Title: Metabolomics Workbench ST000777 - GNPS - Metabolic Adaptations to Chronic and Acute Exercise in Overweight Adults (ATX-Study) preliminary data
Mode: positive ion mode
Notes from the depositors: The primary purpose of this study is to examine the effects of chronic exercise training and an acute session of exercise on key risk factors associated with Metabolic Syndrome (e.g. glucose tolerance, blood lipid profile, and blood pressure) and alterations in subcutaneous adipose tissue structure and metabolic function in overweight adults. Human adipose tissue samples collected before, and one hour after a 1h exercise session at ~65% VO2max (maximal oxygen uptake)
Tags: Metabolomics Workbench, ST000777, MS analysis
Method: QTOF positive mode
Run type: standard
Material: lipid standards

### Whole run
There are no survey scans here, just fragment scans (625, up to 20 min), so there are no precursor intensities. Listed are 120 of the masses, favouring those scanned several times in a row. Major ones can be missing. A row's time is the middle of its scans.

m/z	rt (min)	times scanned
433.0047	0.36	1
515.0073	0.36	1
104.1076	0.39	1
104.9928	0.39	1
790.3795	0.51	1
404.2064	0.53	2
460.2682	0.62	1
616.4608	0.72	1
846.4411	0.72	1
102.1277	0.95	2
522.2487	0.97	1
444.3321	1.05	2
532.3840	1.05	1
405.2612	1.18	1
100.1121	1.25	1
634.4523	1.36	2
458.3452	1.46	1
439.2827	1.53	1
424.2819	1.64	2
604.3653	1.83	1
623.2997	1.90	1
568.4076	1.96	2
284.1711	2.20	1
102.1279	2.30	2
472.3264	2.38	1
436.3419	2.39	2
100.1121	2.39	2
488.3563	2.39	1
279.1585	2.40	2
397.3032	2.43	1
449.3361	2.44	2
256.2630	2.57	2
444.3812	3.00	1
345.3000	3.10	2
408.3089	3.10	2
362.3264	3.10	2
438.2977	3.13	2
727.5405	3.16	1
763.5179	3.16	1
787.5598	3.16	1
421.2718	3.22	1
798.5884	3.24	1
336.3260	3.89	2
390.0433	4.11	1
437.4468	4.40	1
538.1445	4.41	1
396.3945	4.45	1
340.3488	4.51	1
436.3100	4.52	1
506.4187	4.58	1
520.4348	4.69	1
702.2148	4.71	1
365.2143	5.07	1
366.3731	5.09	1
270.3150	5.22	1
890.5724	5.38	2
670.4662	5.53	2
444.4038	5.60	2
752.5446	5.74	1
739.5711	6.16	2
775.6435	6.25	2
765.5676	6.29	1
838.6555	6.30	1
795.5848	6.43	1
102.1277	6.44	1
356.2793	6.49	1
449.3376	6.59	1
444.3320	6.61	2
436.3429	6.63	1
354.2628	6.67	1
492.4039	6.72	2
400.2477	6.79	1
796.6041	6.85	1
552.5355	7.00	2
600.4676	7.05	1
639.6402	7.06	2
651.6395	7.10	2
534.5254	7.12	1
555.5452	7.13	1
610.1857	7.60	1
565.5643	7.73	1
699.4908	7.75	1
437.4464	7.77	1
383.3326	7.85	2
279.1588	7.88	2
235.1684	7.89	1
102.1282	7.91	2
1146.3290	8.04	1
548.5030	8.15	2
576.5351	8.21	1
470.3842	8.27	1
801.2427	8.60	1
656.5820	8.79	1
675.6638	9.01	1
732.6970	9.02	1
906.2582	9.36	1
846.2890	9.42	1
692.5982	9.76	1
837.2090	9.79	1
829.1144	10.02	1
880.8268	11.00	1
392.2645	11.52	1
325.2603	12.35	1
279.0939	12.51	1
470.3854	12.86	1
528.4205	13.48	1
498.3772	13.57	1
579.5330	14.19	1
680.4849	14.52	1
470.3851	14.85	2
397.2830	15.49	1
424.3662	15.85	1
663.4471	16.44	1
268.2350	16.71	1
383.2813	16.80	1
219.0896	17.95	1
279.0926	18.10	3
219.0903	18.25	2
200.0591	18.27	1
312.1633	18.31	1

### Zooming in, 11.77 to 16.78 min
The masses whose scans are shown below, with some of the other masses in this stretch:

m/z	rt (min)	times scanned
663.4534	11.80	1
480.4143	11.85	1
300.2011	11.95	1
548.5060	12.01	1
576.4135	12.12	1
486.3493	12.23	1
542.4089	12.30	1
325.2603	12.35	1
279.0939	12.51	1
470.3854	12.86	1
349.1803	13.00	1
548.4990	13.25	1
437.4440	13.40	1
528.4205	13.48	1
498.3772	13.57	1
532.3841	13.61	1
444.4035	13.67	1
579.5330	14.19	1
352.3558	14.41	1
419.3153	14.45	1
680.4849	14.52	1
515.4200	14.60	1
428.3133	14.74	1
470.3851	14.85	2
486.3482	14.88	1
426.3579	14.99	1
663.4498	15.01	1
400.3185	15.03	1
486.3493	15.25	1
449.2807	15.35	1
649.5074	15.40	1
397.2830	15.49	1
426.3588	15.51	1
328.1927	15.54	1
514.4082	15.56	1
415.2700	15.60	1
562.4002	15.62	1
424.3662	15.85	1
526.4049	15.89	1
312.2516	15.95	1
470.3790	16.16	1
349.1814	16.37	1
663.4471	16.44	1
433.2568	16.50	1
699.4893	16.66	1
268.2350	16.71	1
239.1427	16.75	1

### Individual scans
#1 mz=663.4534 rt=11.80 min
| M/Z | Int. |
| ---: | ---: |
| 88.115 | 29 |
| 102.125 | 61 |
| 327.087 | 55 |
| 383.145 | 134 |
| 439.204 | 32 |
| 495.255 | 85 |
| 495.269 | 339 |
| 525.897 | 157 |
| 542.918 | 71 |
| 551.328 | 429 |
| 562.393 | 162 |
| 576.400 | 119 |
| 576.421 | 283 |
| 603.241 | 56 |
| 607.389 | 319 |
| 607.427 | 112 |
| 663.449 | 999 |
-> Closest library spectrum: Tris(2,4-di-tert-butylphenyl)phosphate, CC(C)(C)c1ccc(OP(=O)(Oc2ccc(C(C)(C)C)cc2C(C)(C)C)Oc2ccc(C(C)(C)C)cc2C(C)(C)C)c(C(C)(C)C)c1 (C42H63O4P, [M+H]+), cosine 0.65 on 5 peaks; too weak to name it. No confident formula.

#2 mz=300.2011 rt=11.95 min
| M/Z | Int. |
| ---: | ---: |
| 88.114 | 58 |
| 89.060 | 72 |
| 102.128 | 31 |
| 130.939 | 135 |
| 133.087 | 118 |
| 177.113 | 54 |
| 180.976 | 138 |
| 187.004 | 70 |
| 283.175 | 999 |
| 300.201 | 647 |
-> Likely Hexaethylene glycol, OCCOCCOCCOCCOCCOCCO or a close isomer (C12H26O7, [M+NH4]+). Confidence 0.79.
Annotated peaks: 89.060: C4H9O2+; 133.087: C6H13O3+; 283.175: C12H27O7+ (NH3 lost); 300.201: C12H30NO7+ precursor
Ranked candidates for C12H26O7 [M+NH4]+: Hexaethylene glycol, OCCOCCOCCOCCOCCOCCO 46%; other 54%

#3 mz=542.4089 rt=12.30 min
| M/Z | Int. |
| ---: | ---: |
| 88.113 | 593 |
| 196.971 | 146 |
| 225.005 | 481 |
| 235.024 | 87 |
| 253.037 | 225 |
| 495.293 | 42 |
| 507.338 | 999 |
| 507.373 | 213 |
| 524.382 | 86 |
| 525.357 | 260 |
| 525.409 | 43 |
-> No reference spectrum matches. No confident formula. Losses from the precursor: H2O + NH3 to 507.373. By mass alone: 88.113 C5H14N+.

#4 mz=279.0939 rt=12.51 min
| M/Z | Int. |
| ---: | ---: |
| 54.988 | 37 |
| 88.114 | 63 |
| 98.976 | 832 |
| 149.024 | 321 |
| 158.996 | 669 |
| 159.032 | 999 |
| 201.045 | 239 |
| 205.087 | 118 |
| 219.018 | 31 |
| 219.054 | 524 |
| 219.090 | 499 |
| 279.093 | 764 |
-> Reads as metal adduct ion. Confidence 0.62.

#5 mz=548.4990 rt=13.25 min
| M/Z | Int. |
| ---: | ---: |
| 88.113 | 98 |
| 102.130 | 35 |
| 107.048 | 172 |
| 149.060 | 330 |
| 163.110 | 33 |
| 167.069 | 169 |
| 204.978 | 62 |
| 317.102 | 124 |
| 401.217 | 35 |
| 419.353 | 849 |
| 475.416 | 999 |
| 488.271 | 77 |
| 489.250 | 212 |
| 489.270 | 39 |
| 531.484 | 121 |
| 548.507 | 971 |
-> Likely Irganox 1076, CCCCCCCCCCCCCCCCCCOC(=O)CCc1cc(C(C)(C)C)c(O)c(C(C)(C)C)c1 or a close isomer (C35H62O3, [M+NH4]+). Confidence 0.85.
Annotated peaks: 107.048: C7H7O+; 149.060: C9H9O2+; 419.353: C27H47O3+; 475.416: C31H55O3+ (C4H11N lost); 548.507: C35H66NO3+ precursor
Ranked candidates for C35H62O3 [M+NH4]+: Irganox 1076, CCCCCCCCCCCCCCCCCCOC(=O)CCc1cc(C(C)(C)C)c(O)c(C(C)(C)C)c1 38%; octadecyl 3-(2,3-ditert-butyl-4-hydroxyphenyl)propanoate, CCCCCCCCCCCCCCCCCCOC(=O)CCc1ccc(O)c(C(C)(C)C)c1C(C)(C)C 3%; other 59%

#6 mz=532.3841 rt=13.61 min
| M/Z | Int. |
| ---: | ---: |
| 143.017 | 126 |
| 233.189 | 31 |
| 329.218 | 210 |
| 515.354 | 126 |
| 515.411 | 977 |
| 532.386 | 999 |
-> Tentative composition C28H54NO8+.

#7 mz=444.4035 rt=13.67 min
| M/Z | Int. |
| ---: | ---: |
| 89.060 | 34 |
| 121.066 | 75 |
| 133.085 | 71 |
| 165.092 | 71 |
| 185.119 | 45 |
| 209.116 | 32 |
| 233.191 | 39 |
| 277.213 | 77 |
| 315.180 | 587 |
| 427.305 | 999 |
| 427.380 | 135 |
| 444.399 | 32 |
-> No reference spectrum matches. No confident formula. Losses from the precursor: NH3 to 427.380. By mass alone: 121.066 C8H9O+.

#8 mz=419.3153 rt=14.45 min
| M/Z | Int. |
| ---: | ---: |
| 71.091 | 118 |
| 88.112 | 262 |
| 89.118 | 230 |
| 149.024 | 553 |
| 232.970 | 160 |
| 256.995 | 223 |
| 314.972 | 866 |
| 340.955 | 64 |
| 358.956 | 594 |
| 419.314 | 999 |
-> Tentative composition C26H43O4+. This spectrum alone may not be enough to confirm it.

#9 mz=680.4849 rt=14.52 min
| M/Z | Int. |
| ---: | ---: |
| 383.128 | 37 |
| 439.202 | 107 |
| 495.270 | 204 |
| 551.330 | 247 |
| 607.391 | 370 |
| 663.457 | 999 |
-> [M+NH4]+ of C42H63O4P, probably Tris(2,4-di-tert-butylphenyl)phosphate, CC(C)(C)c1ccc(OP(=O)(Oc2ccc(C(C)(C)C)cc2C(C)(C)C)Oc2ccc(C(C)(C)C)cc2C(C)(C)C)c(C(C)(C)C)c1. Confidence 0.73.
Annotated peaks: 439.202: C26H32O4P+; 495.270: C30H40O4P+; 551.330: C34H48O4P+; 607.391: C38H56O4P+ (C4H11N lost); 663.457: C42H64O4P+ (NH3 lost)
Ranked candidates for C42H63O4P [M+NH4]+: Tris(2,4-di-tert-butylphenyl)phosphate, CC(C)(C)c1ccc(OP(=O)(Oc2ccc(C(C)(C)C)cc2C(C)(C)C)Oc2ccc(C(C)(C)C)cc2C(C)(C)C)c(C(C)(C)C)c1 73%; tris(3,5-ditert-butylphenyl) phosphate, CC(C)(C)c1cc(OP(=O)(Oc2cc(C(C)(C)C)cc(C(C)(C)C)c2)Oc2cc(C(C)(C)C)cc(C(C)(C)C)c2)cc(C(C)(C)C)c1 4%; other 23%

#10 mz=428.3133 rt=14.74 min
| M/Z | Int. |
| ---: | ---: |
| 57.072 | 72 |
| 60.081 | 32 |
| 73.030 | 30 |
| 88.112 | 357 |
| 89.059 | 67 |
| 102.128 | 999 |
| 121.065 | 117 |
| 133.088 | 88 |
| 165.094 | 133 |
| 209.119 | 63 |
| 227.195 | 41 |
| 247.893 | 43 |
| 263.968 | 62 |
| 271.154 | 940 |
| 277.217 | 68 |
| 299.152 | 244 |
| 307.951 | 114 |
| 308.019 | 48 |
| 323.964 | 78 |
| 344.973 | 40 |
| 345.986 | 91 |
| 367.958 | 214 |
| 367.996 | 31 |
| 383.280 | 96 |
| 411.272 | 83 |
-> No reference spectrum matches. No confident formula. By mass alone: 102.128 C6H16N+, 89.059 C4H9O2+, 88.112 C5H14N+.

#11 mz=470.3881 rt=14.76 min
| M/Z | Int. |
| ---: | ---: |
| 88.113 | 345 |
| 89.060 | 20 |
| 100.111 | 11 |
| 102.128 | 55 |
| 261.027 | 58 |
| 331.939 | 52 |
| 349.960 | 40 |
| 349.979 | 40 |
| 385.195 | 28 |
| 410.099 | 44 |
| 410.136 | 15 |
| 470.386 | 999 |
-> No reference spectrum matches. No confident formula. By mass alone: 102.128 C6H16N+, 89.060 C4H9O2+, 88.113 C5H14N+.

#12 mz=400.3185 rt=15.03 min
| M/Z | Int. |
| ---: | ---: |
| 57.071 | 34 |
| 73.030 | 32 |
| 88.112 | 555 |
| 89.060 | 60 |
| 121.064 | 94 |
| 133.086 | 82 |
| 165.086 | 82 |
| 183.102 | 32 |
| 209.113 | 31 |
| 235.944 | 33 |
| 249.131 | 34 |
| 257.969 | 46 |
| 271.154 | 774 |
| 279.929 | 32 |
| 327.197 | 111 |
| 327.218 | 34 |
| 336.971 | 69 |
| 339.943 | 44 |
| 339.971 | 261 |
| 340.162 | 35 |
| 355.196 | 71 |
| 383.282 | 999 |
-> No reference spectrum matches. No confident formula. By mass alone: 89.060 C4H9O2+, 88.112 C5H14N+.

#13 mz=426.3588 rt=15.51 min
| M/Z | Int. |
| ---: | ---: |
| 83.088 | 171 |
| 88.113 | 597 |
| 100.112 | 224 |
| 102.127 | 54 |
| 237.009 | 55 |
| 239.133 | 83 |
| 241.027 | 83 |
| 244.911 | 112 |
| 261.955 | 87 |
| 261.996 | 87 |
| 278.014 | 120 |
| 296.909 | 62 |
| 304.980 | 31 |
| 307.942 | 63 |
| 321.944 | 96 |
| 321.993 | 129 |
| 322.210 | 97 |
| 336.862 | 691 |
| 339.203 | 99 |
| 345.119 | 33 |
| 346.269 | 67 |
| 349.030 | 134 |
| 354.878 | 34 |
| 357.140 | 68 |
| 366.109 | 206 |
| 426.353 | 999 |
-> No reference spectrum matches. No confident formula. By mass alone: 102.127 C6H16N+, 100.112 C6H14N+, 88.113 C5H14N+.

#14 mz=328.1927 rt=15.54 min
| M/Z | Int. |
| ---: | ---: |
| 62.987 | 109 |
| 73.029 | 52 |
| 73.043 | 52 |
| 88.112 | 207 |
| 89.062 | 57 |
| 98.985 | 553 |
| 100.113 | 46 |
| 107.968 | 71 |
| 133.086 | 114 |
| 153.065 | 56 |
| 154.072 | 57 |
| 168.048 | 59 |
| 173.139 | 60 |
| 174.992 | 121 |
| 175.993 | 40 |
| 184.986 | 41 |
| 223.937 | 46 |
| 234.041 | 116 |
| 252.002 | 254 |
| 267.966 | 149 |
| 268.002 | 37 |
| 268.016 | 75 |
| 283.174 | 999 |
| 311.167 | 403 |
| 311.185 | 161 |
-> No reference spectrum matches. No confident formula. Losses from the precursor: NH3 to 311.167, CH3NO to 283.174. By mass alone: 88.112 C5H14N+, 73.029 C3H5O2+.

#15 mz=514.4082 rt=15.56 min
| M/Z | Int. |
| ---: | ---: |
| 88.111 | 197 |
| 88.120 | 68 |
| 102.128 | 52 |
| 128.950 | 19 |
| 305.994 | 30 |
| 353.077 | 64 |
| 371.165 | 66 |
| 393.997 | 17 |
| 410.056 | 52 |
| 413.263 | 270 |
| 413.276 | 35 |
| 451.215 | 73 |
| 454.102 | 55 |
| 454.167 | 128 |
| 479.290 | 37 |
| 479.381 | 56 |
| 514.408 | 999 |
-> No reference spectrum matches. No confident formula. By mass alone: 102.128 C6H16N+, 88.111 C5H14N+.

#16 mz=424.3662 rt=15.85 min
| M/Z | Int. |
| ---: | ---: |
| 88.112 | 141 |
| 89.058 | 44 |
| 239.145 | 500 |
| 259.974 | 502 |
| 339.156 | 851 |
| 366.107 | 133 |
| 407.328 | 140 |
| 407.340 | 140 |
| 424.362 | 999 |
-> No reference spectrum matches. No confident formula. Losses from the precursor: NH3 to 407.340. By mass alone: 88.112 C5H14N+.

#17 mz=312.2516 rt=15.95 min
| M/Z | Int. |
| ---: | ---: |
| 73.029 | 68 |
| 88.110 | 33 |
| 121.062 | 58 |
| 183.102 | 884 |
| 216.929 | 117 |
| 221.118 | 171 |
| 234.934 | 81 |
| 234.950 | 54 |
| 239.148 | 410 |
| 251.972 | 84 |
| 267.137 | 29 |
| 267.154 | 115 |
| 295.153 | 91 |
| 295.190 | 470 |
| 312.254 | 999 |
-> Tentative composition C18H34NO3+.

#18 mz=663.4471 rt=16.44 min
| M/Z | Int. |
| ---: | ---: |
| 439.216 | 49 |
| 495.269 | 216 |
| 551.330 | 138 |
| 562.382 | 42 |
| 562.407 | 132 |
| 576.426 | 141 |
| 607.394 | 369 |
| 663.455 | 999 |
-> Likely Tris(2,4-di-tert-butylphenyl)phosphate, CC(C)(C)c1ccc(OP(=O)(Oc2ccc(C(C)(C)C)cc2C(C)(C)C)Oc2ccc(C(C)(C)C)cc2C(C)(C)C)c(C(C)(C)C)c1 or a close isomer (C42H63O4P, [M+H]+). Confidence 0.89.
Annotated peaks: 495.269: C30H40O4P+; 551.330: C34H48O4P+; 607.394: C38H56O4P+ (C4H8 lost); 663.455: C42H64O4P+ precursor
Ranked candidates for C42H63O4P [M+H]+: Tris(2,4-di-tert-butylphenyl)phosphate, CC(C)(C)c1ccc(OP(=O)(Oc2ccc(C(C)(C)C)cc2C(C)(C)C)Oc2ccc(C(C)(C)C)cc2C(C)(C)C)c(C(C)(C)C)c1 44%; other 56%

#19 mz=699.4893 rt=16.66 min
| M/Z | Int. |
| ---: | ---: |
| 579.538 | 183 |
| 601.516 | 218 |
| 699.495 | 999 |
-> Ion C37H73NaO8P+, likely [M+Na]+ of C37H73O8P; structure open. Confidence 0.99.
Annotated peaks: 601.516: C37H70NaO4+ (H3PO4 lost); 699.495: C37H73NaO8P+ precursor

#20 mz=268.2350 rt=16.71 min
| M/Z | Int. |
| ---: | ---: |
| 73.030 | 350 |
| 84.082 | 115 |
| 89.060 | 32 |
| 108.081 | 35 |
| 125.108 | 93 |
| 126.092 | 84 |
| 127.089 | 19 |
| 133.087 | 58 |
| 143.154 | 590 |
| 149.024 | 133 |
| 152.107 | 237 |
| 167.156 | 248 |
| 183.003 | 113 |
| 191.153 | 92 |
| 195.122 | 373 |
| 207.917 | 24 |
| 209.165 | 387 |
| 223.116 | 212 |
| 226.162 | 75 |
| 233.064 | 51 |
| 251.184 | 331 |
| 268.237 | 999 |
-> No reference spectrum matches. No confident formula. By mass alone: 143.154 C8H19N2+.

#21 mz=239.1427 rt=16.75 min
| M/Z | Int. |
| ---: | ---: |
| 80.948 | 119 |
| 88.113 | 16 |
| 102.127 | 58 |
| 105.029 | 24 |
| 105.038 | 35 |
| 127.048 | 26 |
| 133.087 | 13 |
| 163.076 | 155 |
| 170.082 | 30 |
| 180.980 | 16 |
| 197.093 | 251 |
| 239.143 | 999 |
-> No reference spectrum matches. No confident formula. By mass alone: 102.127 C6H16N+, 88.113 C5H14N+.

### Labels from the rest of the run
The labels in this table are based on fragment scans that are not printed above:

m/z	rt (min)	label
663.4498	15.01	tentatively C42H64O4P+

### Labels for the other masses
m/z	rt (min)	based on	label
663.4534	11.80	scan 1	no label
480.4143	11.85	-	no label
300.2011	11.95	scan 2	likely Hexaethylene glycol or an isomer, C12H26O7 [M+NH4]+, usually a lab contaminant
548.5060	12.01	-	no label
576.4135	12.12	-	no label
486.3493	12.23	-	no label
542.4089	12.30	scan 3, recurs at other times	no label (perhaps background, or a peak's tail)
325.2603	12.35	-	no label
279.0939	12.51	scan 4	probably a metal adduct ion
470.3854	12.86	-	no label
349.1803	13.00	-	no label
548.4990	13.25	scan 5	likely Irganox 1076 or an isomer, C35H62O3 [M+NH4]+, usually a lab contaminant
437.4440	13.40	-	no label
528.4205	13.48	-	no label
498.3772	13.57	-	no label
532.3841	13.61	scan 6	tentatively C28H54NO8+
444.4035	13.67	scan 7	no label
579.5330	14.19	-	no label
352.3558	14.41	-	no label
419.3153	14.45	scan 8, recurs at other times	tentatively C26H43O4+ (perhaps background, or a peak's tail)
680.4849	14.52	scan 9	likely Tris(2,4-di-tert-butylphenyl)phosphate, C42H63O4P [M+NH4]+, usually a lab contaminant
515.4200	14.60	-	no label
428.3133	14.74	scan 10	no label
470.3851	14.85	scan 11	no label
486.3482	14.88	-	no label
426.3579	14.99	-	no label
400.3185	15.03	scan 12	no label
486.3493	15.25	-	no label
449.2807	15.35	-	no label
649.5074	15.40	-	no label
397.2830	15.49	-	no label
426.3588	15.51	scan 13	no label
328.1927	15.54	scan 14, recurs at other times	no label (perhaps background, or a peak's tail)
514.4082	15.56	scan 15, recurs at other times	no label (perhaps background, or a peak's tail)
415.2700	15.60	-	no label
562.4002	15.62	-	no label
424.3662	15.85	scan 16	no label
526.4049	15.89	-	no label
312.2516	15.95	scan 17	tentatively C18H34NO3+
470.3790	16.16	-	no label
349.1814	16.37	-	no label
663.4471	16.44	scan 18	likely Tris(2,4-di-tert-butylphenyl)phosphate or an isomer, C42H63O4P [M+H]+, usually a lab contaminant
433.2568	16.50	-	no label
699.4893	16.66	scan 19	probably C37H73O8P [M+Na]+
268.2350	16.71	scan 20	no label
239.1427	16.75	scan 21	no label